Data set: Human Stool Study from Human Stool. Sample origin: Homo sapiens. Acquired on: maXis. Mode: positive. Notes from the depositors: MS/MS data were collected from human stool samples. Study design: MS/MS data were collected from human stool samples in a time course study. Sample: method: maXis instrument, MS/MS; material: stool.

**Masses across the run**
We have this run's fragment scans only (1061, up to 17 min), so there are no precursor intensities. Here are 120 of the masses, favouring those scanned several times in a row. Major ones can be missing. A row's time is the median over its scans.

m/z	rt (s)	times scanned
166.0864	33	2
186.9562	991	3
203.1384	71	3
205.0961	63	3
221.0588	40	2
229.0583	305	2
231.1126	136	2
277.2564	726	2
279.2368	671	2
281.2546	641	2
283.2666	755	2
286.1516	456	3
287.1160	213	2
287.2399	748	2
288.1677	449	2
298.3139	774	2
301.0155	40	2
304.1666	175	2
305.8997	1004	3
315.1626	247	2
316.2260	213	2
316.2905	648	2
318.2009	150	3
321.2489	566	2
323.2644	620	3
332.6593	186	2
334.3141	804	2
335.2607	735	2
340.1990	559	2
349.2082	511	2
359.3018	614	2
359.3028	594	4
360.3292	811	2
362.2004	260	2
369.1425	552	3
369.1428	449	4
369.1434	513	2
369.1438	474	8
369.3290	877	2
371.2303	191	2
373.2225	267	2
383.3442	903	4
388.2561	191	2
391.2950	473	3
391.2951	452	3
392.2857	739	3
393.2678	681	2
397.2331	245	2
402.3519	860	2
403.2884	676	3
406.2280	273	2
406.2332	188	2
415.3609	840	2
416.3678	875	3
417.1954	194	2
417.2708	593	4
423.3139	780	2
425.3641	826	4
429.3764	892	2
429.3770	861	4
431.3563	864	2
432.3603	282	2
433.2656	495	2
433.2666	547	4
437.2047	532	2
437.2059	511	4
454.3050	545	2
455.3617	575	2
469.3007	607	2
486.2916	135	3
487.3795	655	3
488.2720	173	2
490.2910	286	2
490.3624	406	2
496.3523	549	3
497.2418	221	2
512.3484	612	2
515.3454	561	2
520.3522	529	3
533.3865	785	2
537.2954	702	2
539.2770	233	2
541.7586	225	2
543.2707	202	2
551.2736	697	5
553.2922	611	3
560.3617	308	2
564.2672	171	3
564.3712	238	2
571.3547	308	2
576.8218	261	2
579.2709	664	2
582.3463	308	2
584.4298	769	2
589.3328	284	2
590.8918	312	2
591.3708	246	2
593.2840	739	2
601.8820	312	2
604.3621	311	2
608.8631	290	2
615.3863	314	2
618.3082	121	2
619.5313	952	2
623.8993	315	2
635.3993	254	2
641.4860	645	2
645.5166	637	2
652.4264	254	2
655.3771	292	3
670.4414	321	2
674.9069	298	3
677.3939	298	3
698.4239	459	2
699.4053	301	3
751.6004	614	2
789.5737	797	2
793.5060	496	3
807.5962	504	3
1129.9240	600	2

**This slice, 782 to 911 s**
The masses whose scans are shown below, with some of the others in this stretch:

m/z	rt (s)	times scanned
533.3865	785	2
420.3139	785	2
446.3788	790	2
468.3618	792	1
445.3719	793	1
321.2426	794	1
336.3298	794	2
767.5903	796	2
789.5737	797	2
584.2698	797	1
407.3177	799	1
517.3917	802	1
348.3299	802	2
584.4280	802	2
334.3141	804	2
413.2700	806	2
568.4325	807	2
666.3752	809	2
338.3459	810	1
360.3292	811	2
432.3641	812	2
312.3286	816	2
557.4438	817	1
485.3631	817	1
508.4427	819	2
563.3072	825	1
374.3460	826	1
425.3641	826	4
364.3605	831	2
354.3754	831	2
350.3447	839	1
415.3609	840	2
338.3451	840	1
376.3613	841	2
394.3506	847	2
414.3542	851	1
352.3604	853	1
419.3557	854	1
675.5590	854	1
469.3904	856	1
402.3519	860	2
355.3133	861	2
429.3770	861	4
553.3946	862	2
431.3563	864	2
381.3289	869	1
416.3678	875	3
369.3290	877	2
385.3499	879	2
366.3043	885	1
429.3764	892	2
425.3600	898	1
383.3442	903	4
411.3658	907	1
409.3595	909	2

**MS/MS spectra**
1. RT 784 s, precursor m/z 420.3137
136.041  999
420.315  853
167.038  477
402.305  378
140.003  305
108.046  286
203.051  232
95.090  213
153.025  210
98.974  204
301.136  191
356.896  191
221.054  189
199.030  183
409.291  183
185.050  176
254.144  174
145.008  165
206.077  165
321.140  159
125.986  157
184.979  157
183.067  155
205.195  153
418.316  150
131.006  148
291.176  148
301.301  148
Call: Tentative composition C25H42NO4+. A better scan would help confirm this. Much of the strong signal is not assigned to this ion.

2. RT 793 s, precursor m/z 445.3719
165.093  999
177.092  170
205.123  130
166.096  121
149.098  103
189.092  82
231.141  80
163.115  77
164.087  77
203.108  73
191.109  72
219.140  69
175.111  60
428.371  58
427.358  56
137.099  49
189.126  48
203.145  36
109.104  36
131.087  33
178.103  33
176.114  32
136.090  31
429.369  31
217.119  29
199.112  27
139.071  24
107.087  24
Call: The ion is C29H49O3+. Class: Prenol lipids. A better scan would help confirm this.
Peak assignments:
  m/z 149.098 C10H13O+
  m/z 165.093 C10H13O2+
  m/z 175.111 C12H15O+
  m/z 177.092 C11H13O2+
  m/z 189.092 C12H13O2+
  m/z 189.126 C13H17O+
  m/z 203.108 C13H15O2+
  m/z 205.123 C13H17O2+
  m/z 219.140 C14H19O2+
  m/z 427.358 C29H47O2+

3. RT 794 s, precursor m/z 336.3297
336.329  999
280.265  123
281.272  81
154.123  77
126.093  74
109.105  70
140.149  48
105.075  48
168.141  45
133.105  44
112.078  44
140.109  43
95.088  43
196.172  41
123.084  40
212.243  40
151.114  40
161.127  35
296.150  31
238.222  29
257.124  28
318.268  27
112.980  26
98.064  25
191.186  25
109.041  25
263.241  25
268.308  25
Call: Tentative composition C22H42NO+. A better scan would help confirm this.

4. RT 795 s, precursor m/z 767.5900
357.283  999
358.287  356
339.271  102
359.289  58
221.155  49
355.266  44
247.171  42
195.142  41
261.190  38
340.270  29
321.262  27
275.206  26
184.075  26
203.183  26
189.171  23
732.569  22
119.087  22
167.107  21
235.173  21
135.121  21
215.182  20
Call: Tentative composition C48H79O7+. A better scan would help confirm this.
Candidates for C48H78O7 [M+H]+, with the chance of each:
  CC(CCC(=O)OC1CCC2(C)C(C1)CC(O)C1C2CCC2(C)C(C(C)CCC(=O)O)CCC12)C1CCC2C3C(O)CC4CC(O)CCC4(C)C3CCC12C, p=0.07
  CC(CCC(=O)OC1CCC2(C)C(CCC3C2CC(O)C2(C)C(C(C)CCC(=O)O)CCC32)C1)C1CCC2C3CCC4CC(O)CCC4(C)C3CC(O)C12C, p=0.05
  something else, p=0.88
Peak assignments:
  m/z 221.155 C14H21O2+
  m/z 247.171 C16H23O2+
  m/z 339.271 C24H35O+
  m/z 355.266 C24H35O2+
  m/z 357.283 C24H37O2+

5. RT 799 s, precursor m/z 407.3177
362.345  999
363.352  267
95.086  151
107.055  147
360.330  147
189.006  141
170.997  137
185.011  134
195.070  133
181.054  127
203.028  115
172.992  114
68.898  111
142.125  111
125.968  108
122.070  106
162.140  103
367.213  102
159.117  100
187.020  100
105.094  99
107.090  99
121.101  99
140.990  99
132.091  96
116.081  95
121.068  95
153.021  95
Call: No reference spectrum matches. No confident formula. Small ions: 95.086 C7H11+.

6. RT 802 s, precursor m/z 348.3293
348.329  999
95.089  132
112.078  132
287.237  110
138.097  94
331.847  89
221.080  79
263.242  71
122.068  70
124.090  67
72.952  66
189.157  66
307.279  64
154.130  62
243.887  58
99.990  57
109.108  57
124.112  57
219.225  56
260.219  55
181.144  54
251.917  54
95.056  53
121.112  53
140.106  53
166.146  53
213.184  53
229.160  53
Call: Tentative composition C23H42NO+. A better scan would help confirm this.

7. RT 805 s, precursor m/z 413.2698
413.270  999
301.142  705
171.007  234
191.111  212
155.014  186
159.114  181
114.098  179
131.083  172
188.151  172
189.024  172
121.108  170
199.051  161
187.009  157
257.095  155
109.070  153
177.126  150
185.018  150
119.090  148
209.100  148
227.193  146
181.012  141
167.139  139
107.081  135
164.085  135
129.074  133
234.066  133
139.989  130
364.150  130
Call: The ion is C24H38NaO4+. A better scan would help confirm this. Much of the strong signal is not assigned to this ion.

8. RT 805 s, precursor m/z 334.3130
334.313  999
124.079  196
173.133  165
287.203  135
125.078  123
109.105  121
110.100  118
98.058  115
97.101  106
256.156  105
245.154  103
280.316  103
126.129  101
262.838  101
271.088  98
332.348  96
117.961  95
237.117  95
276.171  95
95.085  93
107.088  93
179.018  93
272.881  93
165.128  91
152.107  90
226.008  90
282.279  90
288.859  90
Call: Tentative composition C22H40NO+. A better scan would help confirm this.

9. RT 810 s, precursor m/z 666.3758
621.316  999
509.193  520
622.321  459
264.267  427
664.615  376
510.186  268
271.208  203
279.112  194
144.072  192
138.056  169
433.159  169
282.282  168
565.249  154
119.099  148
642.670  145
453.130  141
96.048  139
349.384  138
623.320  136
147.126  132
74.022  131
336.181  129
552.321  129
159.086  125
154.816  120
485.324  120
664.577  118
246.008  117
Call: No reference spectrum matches. No confident formula. Losses from the precursor: C2H7N to 621.316. Small ions: 74.022 C2H4NO2+.

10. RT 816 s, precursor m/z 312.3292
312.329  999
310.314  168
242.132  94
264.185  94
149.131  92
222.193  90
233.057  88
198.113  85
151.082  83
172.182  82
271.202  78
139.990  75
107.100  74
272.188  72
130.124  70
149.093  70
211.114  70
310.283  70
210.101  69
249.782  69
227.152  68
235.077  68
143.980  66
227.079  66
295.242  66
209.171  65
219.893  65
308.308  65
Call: Tentative composition C20H42NO+. A better scan would help confirm this.

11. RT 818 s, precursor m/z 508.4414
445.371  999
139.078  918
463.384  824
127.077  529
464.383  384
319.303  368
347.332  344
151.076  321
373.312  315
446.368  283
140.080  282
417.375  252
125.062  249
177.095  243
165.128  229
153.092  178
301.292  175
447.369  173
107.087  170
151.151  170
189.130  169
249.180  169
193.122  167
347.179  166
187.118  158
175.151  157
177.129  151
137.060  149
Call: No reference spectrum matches. No confident formula. Losses from the precursor: C2H7N to 463.384, C3H9NO2 to 417.375. Small ions: 107.087 C8H11+.

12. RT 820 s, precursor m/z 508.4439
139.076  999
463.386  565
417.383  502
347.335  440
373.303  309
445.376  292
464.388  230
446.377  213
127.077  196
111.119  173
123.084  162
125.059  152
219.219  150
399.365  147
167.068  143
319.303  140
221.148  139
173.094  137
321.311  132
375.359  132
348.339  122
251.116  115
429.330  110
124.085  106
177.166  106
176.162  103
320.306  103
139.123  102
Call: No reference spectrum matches. No confident formula. Losses from the precursor: C2H7N to 463.386, C3H9NO2 to 417.383. Small ions: 111.119 C8H15+.

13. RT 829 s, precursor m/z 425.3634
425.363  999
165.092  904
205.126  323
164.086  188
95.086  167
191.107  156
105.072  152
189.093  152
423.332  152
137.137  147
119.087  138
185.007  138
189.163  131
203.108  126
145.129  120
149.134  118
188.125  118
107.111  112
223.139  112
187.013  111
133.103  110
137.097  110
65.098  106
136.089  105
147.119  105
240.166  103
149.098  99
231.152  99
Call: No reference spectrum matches. No confident formula. Small ions: 149.134 C11H17+, 95.086 C7H11+.

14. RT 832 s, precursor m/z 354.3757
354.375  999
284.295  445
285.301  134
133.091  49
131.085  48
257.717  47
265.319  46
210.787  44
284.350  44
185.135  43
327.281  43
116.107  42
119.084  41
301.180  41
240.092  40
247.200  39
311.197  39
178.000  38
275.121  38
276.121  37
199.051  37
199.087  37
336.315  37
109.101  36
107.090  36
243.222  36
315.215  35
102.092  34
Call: [M+H]+ of C23H47NO; a weak lead is N-undecyldodecanamide, CCCCCCCCCCCNC(=O)CCCCCCCCCCC or something close to it.
Peak assignments:
  m/z 102.092 C5H12NO+
  m/z 109.101 C8H13+
  m/z 116.107 C6H14NO+
  m/z 284.295 C18H38NO+
  m/z 354.375 C23H48NO+ precursor

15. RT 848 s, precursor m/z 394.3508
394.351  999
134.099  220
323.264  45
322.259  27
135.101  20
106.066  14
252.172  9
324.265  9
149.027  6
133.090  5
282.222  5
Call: Tentative composition C28H44N+. A better scan would help confirm this.

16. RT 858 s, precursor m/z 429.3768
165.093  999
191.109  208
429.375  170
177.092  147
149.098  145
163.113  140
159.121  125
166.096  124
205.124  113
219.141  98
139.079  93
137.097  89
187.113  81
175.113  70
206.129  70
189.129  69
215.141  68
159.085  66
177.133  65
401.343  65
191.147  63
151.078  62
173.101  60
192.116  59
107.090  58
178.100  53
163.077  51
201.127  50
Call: The ion is C29H49O2+. A better scan would help confirm this. Much of the strong signal is not assigned to this ion.

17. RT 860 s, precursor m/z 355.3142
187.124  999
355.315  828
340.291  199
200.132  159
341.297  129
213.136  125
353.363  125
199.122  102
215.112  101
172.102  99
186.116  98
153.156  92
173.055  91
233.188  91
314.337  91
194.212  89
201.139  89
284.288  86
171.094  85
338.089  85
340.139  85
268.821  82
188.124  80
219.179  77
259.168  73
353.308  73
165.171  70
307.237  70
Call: Tentative composition C24H39N2+. A better scan would help confirm this.
Peak assignments:
  m/z 187.124 C12H15N2+
  m/z 199.122 C13H15N2+
  m/z 201.139 C13H17N2+
  m/z 213.136 C14H17N2+
  m/z 341.297 C23H37N2+
  m/z 355.315 C24H39N2+ precursor

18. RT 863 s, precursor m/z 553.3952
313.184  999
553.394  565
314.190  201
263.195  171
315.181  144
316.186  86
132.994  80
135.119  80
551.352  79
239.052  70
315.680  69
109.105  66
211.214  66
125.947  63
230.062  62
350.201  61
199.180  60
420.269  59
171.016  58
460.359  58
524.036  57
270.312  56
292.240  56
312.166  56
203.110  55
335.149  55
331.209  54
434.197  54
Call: Tentative composition C35H53O5+. A better scan would help confirm this. Much of the strong signal is not assigned to this ion.

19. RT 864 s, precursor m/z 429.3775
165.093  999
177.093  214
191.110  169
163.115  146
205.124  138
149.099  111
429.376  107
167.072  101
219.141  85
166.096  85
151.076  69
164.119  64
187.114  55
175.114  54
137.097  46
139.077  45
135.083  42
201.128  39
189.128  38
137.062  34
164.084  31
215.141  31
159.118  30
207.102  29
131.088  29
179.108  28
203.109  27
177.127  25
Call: The ion is C29H49O2+. A better scan would help confirm this.
Peak assignments:
  m/z 137.097 C9H13O+
  m/z 139.077 C8H11O2+
  m/z 151.076 C9H11O2+
  m/z 165.093 C10H13O2+
  m/z 205.124 C13H17O2+
  m/z 429.376 C29H49O2+ precursor

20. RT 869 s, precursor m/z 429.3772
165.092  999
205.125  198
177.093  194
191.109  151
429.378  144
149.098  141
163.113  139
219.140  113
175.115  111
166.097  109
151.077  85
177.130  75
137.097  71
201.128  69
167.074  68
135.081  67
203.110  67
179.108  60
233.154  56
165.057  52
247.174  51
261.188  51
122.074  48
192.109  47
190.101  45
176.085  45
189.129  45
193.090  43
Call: Tentative composition C29H49O2+. A better scan would help confirm this.
Peak assignments:
  m/z 135.081 C9H11O+
  m/z 137.097 C9H13O+
  m/z 151.077 C9H11O2+
  m/z 163.113 C11H15O+
  m/z 165.092 C10H13O2+
  m/z 179.108 C11H15O2+
  m/z 189.129 C13H17O+
  m/z 201.128 C14H17O+
  m/z 219.140 C14H19O2+
  m/z 233.154 C15H21O2+

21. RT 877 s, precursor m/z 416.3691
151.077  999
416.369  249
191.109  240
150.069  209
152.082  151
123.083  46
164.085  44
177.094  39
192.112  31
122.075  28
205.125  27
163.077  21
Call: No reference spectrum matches. Ranked ion formulas (unconfirmed): C24H50NO4+, score 0.13.

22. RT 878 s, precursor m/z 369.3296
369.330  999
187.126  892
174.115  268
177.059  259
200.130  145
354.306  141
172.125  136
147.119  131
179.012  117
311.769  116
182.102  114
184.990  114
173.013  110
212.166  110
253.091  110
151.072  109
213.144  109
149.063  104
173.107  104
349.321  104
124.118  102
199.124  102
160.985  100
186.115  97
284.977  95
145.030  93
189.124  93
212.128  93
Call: Tentative composition C25H41N2+. A better scan would help confirm this.

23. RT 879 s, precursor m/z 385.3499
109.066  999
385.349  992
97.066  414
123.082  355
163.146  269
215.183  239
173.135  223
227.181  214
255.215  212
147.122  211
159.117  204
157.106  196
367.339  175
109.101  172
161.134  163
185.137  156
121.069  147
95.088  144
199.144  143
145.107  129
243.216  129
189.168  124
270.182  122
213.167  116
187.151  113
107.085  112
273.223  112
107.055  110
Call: Tentative composition C27H45O+. Class: Steroids and steroid derivatives.
Peak assignments:
  m/z 97.066 C6H9O+
  m/z 107.085 C8H11+
  m/z 109.066 C7H9O+
  m/z 109.101 C8H13+
  m/z 123.082 C8H11O+
  m/z 159.117 C12H15+
  m/z 161.134 C12H17+
  m/z 163.146 C12H19+
  m/z 227.181 C17H23+
  m/z 273.223 C19H29O+
  m/z 367.339 C27H43+
  m/z 385.349 C27H45O+ precursor

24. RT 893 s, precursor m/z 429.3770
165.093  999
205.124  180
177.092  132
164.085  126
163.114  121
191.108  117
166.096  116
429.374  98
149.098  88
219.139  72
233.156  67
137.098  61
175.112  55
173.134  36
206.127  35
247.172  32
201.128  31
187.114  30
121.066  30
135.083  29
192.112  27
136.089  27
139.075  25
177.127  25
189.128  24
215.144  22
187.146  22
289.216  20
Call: C29H49O2+; most likely C29H48O2 as [M+H]+. No structure assigned. Class: Prenol lipids.
Peak assignments:
  m/z 137.098 C9H13O+
  m/z 165.093 C10H13O2+
  m/z 175.112 C12H15O+
  m/z 177.092 C11H13O2+
  m/z 191.108 C12H15O2+
  m/z 205.124 C13H17O2+
  m/z 219.139 C14H19O2+
  m/z 233.156 C15H21O2+
  m/z 429.374 C29H49O2+ precursor

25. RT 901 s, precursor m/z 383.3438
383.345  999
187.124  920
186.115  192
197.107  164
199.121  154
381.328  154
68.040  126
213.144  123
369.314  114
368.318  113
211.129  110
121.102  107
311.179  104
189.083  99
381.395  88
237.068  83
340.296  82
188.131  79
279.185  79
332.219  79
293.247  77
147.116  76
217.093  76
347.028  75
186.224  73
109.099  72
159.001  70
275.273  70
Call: Tentative composition C26H43N2+. A better scan would help confirm this.
Peak assignments:
  m/z 121.102 C9H13+
  m/z 147.116 C11H15+
  m/z 186.224 C12H28N+
  m/z 187.124 C12H15N2+
  m/z 275.273 C20H35+
  m/z 383.345 C26H43N2+ precursor

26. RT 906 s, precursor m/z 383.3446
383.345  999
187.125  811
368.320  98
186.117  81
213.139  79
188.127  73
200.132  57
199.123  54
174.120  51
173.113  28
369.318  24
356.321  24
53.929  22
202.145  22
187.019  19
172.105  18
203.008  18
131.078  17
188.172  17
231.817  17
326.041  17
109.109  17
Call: Tentative composition C26H43N2+.
Peak assignments:
  m/z 187.125 C12H15N2+
  m/z 199.123 C13H15N2+
  m/z 213.139 C14H17N2+
  m/z 383.345 C26H43N2+ precursor

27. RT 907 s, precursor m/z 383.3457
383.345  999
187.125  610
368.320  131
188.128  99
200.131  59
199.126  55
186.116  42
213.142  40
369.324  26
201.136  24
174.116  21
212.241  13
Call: Tentative composition C26H43N2+.
Peak assignments:
  m/z 187.125 C12H15N2+
  m/z 383.345 C26H43N2+ precursor

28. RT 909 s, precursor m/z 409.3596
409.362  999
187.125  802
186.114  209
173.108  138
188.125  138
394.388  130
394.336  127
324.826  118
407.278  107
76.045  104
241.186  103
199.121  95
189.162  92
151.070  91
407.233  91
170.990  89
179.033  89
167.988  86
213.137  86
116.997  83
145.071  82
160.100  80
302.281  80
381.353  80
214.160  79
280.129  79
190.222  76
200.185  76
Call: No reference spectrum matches. Ranked ion formulas (unconfirmed): C28H45N2+, score 0.12.

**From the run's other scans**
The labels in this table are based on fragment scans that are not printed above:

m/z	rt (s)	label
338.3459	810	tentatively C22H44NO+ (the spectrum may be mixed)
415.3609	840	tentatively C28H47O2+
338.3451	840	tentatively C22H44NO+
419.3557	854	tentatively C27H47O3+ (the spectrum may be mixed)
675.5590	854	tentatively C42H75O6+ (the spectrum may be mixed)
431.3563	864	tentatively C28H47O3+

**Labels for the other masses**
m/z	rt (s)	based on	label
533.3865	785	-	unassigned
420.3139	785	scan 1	tentatively C25H42NO4+ (the spectrum may be mixed)
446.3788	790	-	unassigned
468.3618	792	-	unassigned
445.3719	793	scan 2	probably C29H49O3+
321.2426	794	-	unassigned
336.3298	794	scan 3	tentatively C22H42NO+
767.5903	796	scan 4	tentatively C48H79O7+
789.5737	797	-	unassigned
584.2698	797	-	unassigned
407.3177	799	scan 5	unassigned
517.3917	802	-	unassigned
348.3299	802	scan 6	tentatively C23H42NO+
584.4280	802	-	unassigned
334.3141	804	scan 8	tentatively C22H40NO+
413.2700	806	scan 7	probably C24H38NaO4+ (the spectrum may be mixed)
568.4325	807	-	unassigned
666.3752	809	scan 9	unassigned
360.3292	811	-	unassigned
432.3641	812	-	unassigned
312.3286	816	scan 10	tentatively C20H42NO+
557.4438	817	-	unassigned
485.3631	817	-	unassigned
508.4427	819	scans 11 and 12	unassigned
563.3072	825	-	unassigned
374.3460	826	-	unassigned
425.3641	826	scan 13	unassigned
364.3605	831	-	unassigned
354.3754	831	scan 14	tentatively N-undecyldodecanamide or an isomer, C23H47NO [M+H]+
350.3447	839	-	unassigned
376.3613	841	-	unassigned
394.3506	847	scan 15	tentatively C28H44N+
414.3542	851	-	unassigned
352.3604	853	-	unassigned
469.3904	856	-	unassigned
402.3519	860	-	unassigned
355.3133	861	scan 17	tentatively C24H39N2+
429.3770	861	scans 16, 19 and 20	probably C29H49O2+ (the spectrum may be mixed)
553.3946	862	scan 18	tentatively C35H53O5+ (the spectrum may be mixed)
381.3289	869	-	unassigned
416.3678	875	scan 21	unassigned
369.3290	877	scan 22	tentatively C25H41N2+
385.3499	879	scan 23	tentatively C27H45O+
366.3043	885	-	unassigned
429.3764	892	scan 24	probably C29H48O2 [M+H]+
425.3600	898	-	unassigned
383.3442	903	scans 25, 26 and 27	tentatively C26H43N2+
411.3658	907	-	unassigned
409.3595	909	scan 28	unassigned